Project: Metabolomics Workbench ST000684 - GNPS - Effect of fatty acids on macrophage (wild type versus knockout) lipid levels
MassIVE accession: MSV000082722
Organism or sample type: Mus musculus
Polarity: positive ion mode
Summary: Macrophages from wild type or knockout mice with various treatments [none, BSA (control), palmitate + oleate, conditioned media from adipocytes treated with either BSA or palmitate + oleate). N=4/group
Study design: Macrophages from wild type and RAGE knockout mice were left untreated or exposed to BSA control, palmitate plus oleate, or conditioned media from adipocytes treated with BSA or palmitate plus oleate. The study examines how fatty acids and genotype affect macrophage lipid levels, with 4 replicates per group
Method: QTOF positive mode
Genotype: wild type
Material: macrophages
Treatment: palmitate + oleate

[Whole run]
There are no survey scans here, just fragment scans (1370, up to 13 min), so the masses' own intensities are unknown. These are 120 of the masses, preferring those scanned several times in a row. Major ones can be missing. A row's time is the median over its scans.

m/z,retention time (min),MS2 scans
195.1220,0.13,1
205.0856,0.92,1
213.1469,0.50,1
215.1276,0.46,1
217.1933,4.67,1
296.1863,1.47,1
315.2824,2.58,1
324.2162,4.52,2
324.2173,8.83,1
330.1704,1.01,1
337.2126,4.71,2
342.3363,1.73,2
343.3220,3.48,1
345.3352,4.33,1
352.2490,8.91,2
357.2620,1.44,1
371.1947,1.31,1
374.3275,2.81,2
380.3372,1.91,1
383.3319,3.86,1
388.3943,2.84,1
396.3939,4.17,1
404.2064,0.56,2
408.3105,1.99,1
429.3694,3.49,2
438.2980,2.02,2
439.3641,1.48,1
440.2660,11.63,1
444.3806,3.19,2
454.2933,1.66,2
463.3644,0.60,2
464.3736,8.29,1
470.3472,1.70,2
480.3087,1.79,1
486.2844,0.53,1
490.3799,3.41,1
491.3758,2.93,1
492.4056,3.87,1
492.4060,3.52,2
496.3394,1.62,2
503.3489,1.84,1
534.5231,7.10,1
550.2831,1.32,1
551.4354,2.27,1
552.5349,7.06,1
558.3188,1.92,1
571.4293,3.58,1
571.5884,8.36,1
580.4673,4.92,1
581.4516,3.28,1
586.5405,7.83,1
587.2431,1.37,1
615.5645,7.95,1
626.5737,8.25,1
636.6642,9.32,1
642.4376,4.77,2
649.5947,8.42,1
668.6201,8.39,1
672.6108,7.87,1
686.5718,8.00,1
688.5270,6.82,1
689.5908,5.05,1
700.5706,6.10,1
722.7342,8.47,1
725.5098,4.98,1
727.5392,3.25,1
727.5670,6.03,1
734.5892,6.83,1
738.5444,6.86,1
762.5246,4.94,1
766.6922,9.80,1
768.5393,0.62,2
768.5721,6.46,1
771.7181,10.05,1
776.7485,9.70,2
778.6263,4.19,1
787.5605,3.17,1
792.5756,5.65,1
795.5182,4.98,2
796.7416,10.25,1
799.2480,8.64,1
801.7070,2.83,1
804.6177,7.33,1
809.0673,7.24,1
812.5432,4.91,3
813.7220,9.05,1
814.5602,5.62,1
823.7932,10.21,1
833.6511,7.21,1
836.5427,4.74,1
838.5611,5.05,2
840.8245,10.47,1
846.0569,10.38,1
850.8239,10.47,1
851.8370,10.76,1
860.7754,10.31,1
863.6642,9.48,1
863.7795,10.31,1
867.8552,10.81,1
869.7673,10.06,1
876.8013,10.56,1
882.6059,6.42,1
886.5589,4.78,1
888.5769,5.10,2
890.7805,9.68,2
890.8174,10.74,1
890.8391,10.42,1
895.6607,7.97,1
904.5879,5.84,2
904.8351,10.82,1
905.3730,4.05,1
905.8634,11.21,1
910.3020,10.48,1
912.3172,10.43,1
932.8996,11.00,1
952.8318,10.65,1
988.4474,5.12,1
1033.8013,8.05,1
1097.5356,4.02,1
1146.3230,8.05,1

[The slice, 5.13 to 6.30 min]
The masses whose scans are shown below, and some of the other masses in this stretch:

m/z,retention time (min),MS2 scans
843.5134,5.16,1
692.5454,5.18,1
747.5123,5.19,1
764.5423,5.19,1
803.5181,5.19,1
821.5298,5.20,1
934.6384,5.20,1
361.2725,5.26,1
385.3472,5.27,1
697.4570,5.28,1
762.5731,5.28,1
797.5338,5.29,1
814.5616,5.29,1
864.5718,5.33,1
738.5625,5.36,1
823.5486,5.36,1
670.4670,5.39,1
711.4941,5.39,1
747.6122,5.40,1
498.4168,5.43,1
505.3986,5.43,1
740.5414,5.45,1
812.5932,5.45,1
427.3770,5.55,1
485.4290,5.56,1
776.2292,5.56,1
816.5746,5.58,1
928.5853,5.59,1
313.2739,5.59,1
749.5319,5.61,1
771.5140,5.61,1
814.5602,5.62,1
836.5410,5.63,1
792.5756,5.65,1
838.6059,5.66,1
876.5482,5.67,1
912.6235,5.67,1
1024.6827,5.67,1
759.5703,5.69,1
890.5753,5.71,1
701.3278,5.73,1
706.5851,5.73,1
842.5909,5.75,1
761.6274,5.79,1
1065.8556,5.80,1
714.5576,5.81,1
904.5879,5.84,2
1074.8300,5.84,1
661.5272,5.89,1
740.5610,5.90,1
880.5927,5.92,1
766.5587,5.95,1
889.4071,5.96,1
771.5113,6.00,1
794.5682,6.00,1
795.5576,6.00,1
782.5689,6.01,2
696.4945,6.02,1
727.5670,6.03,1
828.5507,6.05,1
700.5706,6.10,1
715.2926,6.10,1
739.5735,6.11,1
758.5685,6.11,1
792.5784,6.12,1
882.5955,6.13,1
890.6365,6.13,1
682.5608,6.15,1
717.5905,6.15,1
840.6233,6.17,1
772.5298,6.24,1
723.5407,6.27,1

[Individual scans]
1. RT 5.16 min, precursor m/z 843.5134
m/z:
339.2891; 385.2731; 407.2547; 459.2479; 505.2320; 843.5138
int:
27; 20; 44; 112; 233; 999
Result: Ion C46H77NaO10P+, likely [M+Na]+ of C46H77O10P; structure open. (p = 0.98). Likely class: Glycerophospholipids.
Peak formulas, by exact mass: 339.2891: C21H39O3+; 843.5138: C46H77NaO10P+ precursor

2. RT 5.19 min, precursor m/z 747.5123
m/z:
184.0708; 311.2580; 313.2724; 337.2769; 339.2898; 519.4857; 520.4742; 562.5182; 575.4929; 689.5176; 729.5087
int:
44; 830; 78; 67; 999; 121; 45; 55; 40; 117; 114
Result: Ion C40H76O10P+, likely [M+H]+ of C40H75O10P; structure open. (p = 0.96). Likely class: Glycerophospholipids.
Peak formulas, by exact mass: 311.2580: C19H35O3+; 313.2724: C19H37O3+; 339.2898: C21H39O3+; 729.5087: C40H74O9P+ (loss of H2O)

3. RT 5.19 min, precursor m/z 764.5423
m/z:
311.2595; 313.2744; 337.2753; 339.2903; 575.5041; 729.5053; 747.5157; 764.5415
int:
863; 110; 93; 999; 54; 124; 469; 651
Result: Elutes with scan 2, and together they fit one molecule, C40H75O10P, as [M+H]+ there and [M+NH4]+ here. The ion is then C40H79NO10P+.
Peak formulas, by exact mass: 311.2595: C19H35O3+; 313.2744: C19H37O3+; 337.2753: C21H37O3+; 339.2903: C21H39O3+; 575.5041: C37H67O4+; 729.5053: C40H74O9P+ (loss of H2O + NH3); 747.5157: C40H76O10P+ (loss of NH3); 764.5415: C40H79NO10P+ precursor

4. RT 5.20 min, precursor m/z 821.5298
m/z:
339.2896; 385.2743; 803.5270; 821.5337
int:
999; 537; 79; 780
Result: Comes out with scan 1, and the two masses fit one molecule, C46H77O10P, as [M+Na]+ there and [M+H]+ here. So this ion is probably C46H78O10P+.
Peak formulas, by exact mass: 339.2896: C21H39O3+; 385.2743: C25H37O3+; 821.5337: C46H78O10P+ precursor

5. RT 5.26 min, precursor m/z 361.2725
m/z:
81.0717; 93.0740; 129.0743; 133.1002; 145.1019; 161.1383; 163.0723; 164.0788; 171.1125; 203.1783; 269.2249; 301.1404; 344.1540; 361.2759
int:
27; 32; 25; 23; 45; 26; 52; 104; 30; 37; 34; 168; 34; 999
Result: Ion formula probably C23H37O3+.

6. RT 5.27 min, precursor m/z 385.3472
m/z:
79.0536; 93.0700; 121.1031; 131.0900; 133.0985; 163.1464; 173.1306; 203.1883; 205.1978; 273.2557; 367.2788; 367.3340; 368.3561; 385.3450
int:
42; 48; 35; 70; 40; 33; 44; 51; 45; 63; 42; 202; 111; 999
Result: Composition C27H45O+; not identified further.

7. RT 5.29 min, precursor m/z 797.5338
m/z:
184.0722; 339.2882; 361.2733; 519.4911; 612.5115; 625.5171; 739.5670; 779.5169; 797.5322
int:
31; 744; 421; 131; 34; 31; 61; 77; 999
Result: Ion formula probably C44H78O10P+.
Peak formulas, by exact mass: 339.2882: C21H39O3+; 361.2733: C23H37O3+; 779.5169: C44H76O9P+ (loss of H2O); 797.5322: C44H78O10P+ precursor

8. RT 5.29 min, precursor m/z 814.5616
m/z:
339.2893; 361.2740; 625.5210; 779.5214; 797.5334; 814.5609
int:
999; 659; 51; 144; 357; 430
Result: Ion C44H81NO10P+, likely [M+NH4]+ of C44H77O10P; structure open. (p = 0.99). Likely class: Glycerophospholipids.
Peak formulas, by exact mass: 339.2893: C21H39O3+; 361.2740: C23H37O3+; 625.5210: C41H69O4+; 779.5214: C44H76O9P+ (loss of H2O + NH3); 797.5334: C44H78O10P+ (loss of NH3); 814.5609: C44H81NO10P+ precursor

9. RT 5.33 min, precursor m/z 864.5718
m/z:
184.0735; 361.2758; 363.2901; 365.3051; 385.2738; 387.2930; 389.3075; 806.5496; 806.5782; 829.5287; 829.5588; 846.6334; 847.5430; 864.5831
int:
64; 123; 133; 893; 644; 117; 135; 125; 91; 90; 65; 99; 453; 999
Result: Ion formula probably C48H83NO10P+.
Peak formulas, by exact mass: 184.0735: C5H15NO4P+; 363.2901: C23H39O3+; 365.3051: C23H41O3+; 385.2738: C25H37O3+; 387.2930: C28H37N+•; 806.5496: C46H79O9P+•; 847.5430: C48H80O10P+ (loss of NH3); 864.5831: C48H83NO10P+ precursor

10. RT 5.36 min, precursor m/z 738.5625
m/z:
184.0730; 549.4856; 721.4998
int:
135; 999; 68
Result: Ranked ion formulas (unconfirmed): C41H76N3O8+, score 0.26.

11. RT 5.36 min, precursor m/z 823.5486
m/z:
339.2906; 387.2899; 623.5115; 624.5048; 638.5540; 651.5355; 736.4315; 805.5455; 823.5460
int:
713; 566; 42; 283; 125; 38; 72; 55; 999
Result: Ion C46H80O10P+, likely [M+H]+ of C46H79O10P; structure open. (p = 0.90). Likely class: Glycerophospholipids.
Peak formulas, by exact mass: 339.2906: C21H39O3+; 387.2899: C25H39O3+; 823.5460: C46H80O10P+ precursor

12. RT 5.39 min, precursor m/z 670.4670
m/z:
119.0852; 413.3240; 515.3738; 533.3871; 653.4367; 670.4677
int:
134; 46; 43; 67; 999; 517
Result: Ion C40H64NO7+, likely [M+NH4]+ of C40H60O7; structure open. (p = 0.79).
Peak formulas, by exact mass: 119.0852: C9H11+; 413.3240: C24H45O5+; 515.3738: C32H51O5+; 653.4367: C40H61O7+ (loss of NH3); 670.4677: C40H64NO7+ precursor

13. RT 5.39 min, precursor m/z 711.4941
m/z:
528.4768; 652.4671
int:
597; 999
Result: Ion formula probably C42H67N2O7+. Another ion of the same compound would help confirm this. (p = 0.85).
Peak formulas, by exact mass: 528.4768: C35H62NO2+; 652.4671: C41H64O6+•

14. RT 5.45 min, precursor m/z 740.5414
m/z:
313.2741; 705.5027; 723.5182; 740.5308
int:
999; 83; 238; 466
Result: Ion C38H79NO10P+, likely [M+NH4]+ of C38H75O10P; structure open. (p = 0.98). Likely class: Glycerophospholipids.
Peak formulas, by exact mass: 313.2741: C19H37O3+; 705.5027: C38H74O9P+ (loss of H2O + NH3); 723.5182: C38H76O10P+ (loss of NH3)

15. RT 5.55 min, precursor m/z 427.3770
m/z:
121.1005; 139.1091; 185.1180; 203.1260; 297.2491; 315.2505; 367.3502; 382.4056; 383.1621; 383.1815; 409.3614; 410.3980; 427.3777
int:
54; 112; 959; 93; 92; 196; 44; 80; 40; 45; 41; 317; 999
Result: Ion C26H51O4+, likely [M+H]+ of C26H50O4; structure open. (p = 0.93). Likely class: Fatty Acyls. This scan alone may not settle the call.
Peak formulas, by exact mass: 121.1005: C9H13+; 185.1180: C10H17O3+; 427.3777: C26H51O4+ precursor

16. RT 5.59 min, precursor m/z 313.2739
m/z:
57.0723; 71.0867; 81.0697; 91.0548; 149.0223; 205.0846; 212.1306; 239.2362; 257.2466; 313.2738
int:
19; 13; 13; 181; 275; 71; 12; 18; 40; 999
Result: Composition C19H37O3+; not identified further.

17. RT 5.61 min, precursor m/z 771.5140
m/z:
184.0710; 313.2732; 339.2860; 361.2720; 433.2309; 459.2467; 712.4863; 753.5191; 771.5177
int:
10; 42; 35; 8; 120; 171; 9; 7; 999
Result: Ion formula probably C40H77NaO10P+.
Peak formulas, by exact mass: 313.2732: C19H37O3+; 339.2860: C19H40NaO3+; 433.2309: C19H39NaO7P+; 459.2467: C21H41NaO7P+; 771.5177: C40H77NaO10P+ precursor

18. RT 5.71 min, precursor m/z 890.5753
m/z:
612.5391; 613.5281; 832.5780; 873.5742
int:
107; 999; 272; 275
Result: Ion formula probably C46H85NO13P+. Another ion of the same compound would help confirm this. (p = 0.84).
Peak formulas, by exact mass: 613.5281: C37H74O4P+; 873.5742: C46H84NO12P+•

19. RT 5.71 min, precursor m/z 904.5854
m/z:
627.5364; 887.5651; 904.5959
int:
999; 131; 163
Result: Ion C47H87NO13P+, likely [M+NH4]+ of C47H83O13P; structure open. (p = 0.99). Likely class: Glycerophospholipids.
Peak formulas, by exact mass: 627.5364: C41H71O4+; 887.5651: C47H84O13P+ (loss of NH3); 904.5959: C47H87NO13P+ precursor

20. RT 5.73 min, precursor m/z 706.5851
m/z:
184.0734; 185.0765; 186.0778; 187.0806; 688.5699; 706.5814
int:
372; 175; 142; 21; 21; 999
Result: Ranked ion formulas (unconfirmed): C38H81N3O6P+, score 0.20.

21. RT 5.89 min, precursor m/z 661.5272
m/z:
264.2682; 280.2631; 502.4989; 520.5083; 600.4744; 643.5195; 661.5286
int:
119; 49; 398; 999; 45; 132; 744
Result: Likely the lipid PE-Cer 34:1;O2 (C36H73N2O6P, [M+H]+). (p = 0.73).
Peak formulas, by exact mass: 264.2682: C18H34N+; 280.2631: C18H34NO+; 502.4989: C34H64NO+; 520.5083: C34H66NO2+; 600.4744: C34H67NO5P+ (loss of C2H7NO); 643.5195: C36H72N2O5P+ (loss of H2O); 661.5286: C36H74N2O6P+ precursor

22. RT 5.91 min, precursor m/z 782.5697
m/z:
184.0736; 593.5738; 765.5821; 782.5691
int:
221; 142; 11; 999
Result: Ion C44H81NO8P+, likely [M+H]+ of C44H80NO8P; structure open. (p = 0.85). Likely class: Glycerophospholipids.
Peak formulas, by exact mass: 184.0736: C5H15NO4P+; 782.5691: C44H81NO8P+ precursor

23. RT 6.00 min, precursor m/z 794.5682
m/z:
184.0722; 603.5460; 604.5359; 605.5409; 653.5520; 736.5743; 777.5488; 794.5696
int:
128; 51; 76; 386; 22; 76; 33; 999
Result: Composition C45H81NO8P+; not identified further. (p = 0.94). Likely class: Glycerophospholipids. This scan alone may not settle the call.
Peak formulas, by exact mass: 184.0722: C5H15NO4P+; 653.5520: C43H73O4+; 794.5696: C45H81NO8P+ precursor

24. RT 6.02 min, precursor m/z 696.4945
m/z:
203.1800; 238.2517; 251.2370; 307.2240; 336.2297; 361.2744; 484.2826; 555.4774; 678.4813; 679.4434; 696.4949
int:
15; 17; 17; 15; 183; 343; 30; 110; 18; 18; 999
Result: A weak lead: PE O-34:5, C39H70NO7P, [M+H]+. (p = 0.54).
Peak formulas, by exact mass: 203.1800: C15H23+; 238.2517: C16H32N+; 251.2370: C17H31O+; 361.2744: C23H37O3+; 484.2826: C25H43NO6P+; 555.4774: C37H63O3+; 678.4813: C39H69NO6P+ (loss of H2O); 696.4949: C39H71NO7P+ precursor

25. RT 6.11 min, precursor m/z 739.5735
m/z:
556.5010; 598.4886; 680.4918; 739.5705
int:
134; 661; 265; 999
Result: Ion formula probably C40H81N2NaO6P+.

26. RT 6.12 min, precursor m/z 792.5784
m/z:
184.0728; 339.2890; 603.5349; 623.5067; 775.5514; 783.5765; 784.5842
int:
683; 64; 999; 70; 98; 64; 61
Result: Ion formula probably C42H83NO10P+. This scan alone may not settle the call. (p = 0.71).
Peak formulas, by exact mass: 184.0728: C5H15NO4P+; 339.2890: C21H39O3+; 603.5349: C39H71O4+; 775.5514: C42H80O10P+ (loss of NH3)

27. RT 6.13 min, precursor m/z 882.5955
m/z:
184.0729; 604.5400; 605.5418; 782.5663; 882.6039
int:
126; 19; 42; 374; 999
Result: Ion formula probably C52H85NO8P+. This scan alone may not settle the call. (p = 0.52).
Peak formulas, by exact mass: 184.0729: C5H15NO4P+; 604.5400: C35H75NO4P+; 882.6039: C52H85NO8P+ precursor

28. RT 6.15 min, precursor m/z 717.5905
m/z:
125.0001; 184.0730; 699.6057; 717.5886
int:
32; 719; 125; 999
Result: SM 35:1;O2, C40H81N2O6P, [M+H]+; sphingomyelin by its class-specific fragments.
Peak formulas, by exact mass: 125.0001: C2H6O4P+; 184.0730: C5H15NO4P+; 717.5886: C40H82N2O6P+ precursor

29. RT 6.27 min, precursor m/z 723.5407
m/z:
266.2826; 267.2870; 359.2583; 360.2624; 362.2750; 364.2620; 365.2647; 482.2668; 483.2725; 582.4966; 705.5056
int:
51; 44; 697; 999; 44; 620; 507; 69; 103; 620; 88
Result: Ranked ion formulas (unconfirmed): C39H77N2NaO6P+, score 0.12.

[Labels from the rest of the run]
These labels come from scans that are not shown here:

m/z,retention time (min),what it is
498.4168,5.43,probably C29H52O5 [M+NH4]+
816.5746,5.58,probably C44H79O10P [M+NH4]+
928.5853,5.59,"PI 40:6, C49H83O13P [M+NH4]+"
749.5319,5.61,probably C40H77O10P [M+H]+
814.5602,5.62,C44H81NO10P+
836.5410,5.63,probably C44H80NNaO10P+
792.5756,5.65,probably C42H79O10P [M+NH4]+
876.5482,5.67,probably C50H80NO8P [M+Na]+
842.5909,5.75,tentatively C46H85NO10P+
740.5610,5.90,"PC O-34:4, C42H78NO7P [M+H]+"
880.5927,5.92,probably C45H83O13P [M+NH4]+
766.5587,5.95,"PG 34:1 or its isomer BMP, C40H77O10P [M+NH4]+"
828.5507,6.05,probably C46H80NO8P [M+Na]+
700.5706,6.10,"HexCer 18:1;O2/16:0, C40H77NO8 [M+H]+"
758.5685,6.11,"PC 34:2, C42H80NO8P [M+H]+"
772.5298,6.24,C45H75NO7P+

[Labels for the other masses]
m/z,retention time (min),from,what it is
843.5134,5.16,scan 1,probably C46H77O10P [M+Na]+
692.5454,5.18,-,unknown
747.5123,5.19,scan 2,probably C40H75O10P [M+H]+
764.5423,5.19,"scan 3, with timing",probably [M+NH4]+ of the molecule that gives 747.5123 (C40H75O10P)
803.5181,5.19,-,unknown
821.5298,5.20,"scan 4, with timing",probably [M+H]+ of the molecule that gives 843.5134 (C46H77O10P)
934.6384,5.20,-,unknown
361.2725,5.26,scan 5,tentatively C23H37O3+
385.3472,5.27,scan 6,probably C27H45O+
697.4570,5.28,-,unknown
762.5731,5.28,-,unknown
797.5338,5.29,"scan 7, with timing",probably [M+H]+ of the molecule that gives 814.5616 (C44H77O10P)
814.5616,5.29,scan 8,probably C44H77O10P [M+NH4]+
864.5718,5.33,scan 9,tentatively C48H83NO10P+
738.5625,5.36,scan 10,unknown
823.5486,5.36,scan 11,probably C46H79O10P [M+H]+
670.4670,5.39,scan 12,probably C40H60O7 [M+NH4]+
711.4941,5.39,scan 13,tentatively C42H67N2O7+
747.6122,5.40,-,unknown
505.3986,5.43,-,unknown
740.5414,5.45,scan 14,probably C38H75O10P [M+NH4]+
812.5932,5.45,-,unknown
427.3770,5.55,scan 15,probably C26H50O4 [M+H]+
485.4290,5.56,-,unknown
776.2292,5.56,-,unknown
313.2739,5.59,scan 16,probably C19H37O3+
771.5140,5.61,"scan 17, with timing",probably [M+Na]+ of the molecule that gives 749.5319 (C40H77O10P)
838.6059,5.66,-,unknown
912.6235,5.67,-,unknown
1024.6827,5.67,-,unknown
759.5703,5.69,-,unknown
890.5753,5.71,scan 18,tentatively C46H85NO13P+
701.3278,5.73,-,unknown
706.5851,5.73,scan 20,unknown
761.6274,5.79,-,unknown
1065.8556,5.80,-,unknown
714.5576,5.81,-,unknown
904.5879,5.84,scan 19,probably C47H83O13P [M+NH4]+
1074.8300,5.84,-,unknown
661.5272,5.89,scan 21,"likely PE-Cer 34:1;O2, C36H73N2O6P [M+H]+"
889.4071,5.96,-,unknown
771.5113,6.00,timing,probably [M+Na]+ of the molecule that gives 766.5587 (PG 34:1 or its isomer BMP)
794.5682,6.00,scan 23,probably C45H81NO8P+
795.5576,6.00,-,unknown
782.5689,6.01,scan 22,probably C44H80NO8P [M+H]+
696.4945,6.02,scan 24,"tentatively PE O-34:5, C39H70NO7P [M+H]+"
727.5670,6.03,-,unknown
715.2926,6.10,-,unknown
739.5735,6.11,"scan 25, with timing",probably [M+Na]+ of the molecule that gives 717.5905 (SM 35:1;O2)
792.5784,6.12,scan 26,tentatively C42H83NO10P+
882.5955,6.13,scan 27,tentatively C52H85NO8P+
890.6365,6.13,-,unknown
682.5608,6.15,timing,probably [M+H-H2O]+ of the molecule that gives 700.5706 (HexCer 18:1;O2/16:0)
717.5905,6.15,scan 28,"SM 35:1;O2, C40H81N2O6P [M+H]+"
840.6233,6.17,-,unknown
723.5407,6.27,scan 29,unknown

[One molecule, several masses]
- At 5.16 min, 2 masses probably come from one molecule, C46H77O10P: 843.5134 [M+Na]+ and 821.5298 [M+H]+.
- At 5.19 min, 2 masses probably come from one molecule, C40H75O10P: 747.5123 [M+H]+ and 764.5423 [M+NH4]+.
- At 5.29 min, 2 masses probably come from one molecule, C44H77O10P: 814.5616 [M+NH4]+ and 797.5338 [M+H]+.
- At 5.61 min, 2 masses probably come from one molecule, C40H77O10P: 749.5319 [M+H]+ and 771.5140 [M+Na]+.
- At 5.95 min, 2 masses probably come from one molecule, PG 34:1 or its isomer BMP (C40H77O10P): 766.5587 [M+NH4]+ and 771.5113 [M+Na]+.
- At 6.10 min, 2 masses probably come from one molecule, HexCer 18:1;O2/16:0 (C40H77NO8): 700.5706 [M+H]+ and 682.5608 [M+H-H2O]+.
- At 6.15 min, 2 masses probably come from one molecule, SM 35:1;O2 (C40H81N2O6P): 717.5905 [M+H]+ and 739.5735 [M+Na]+.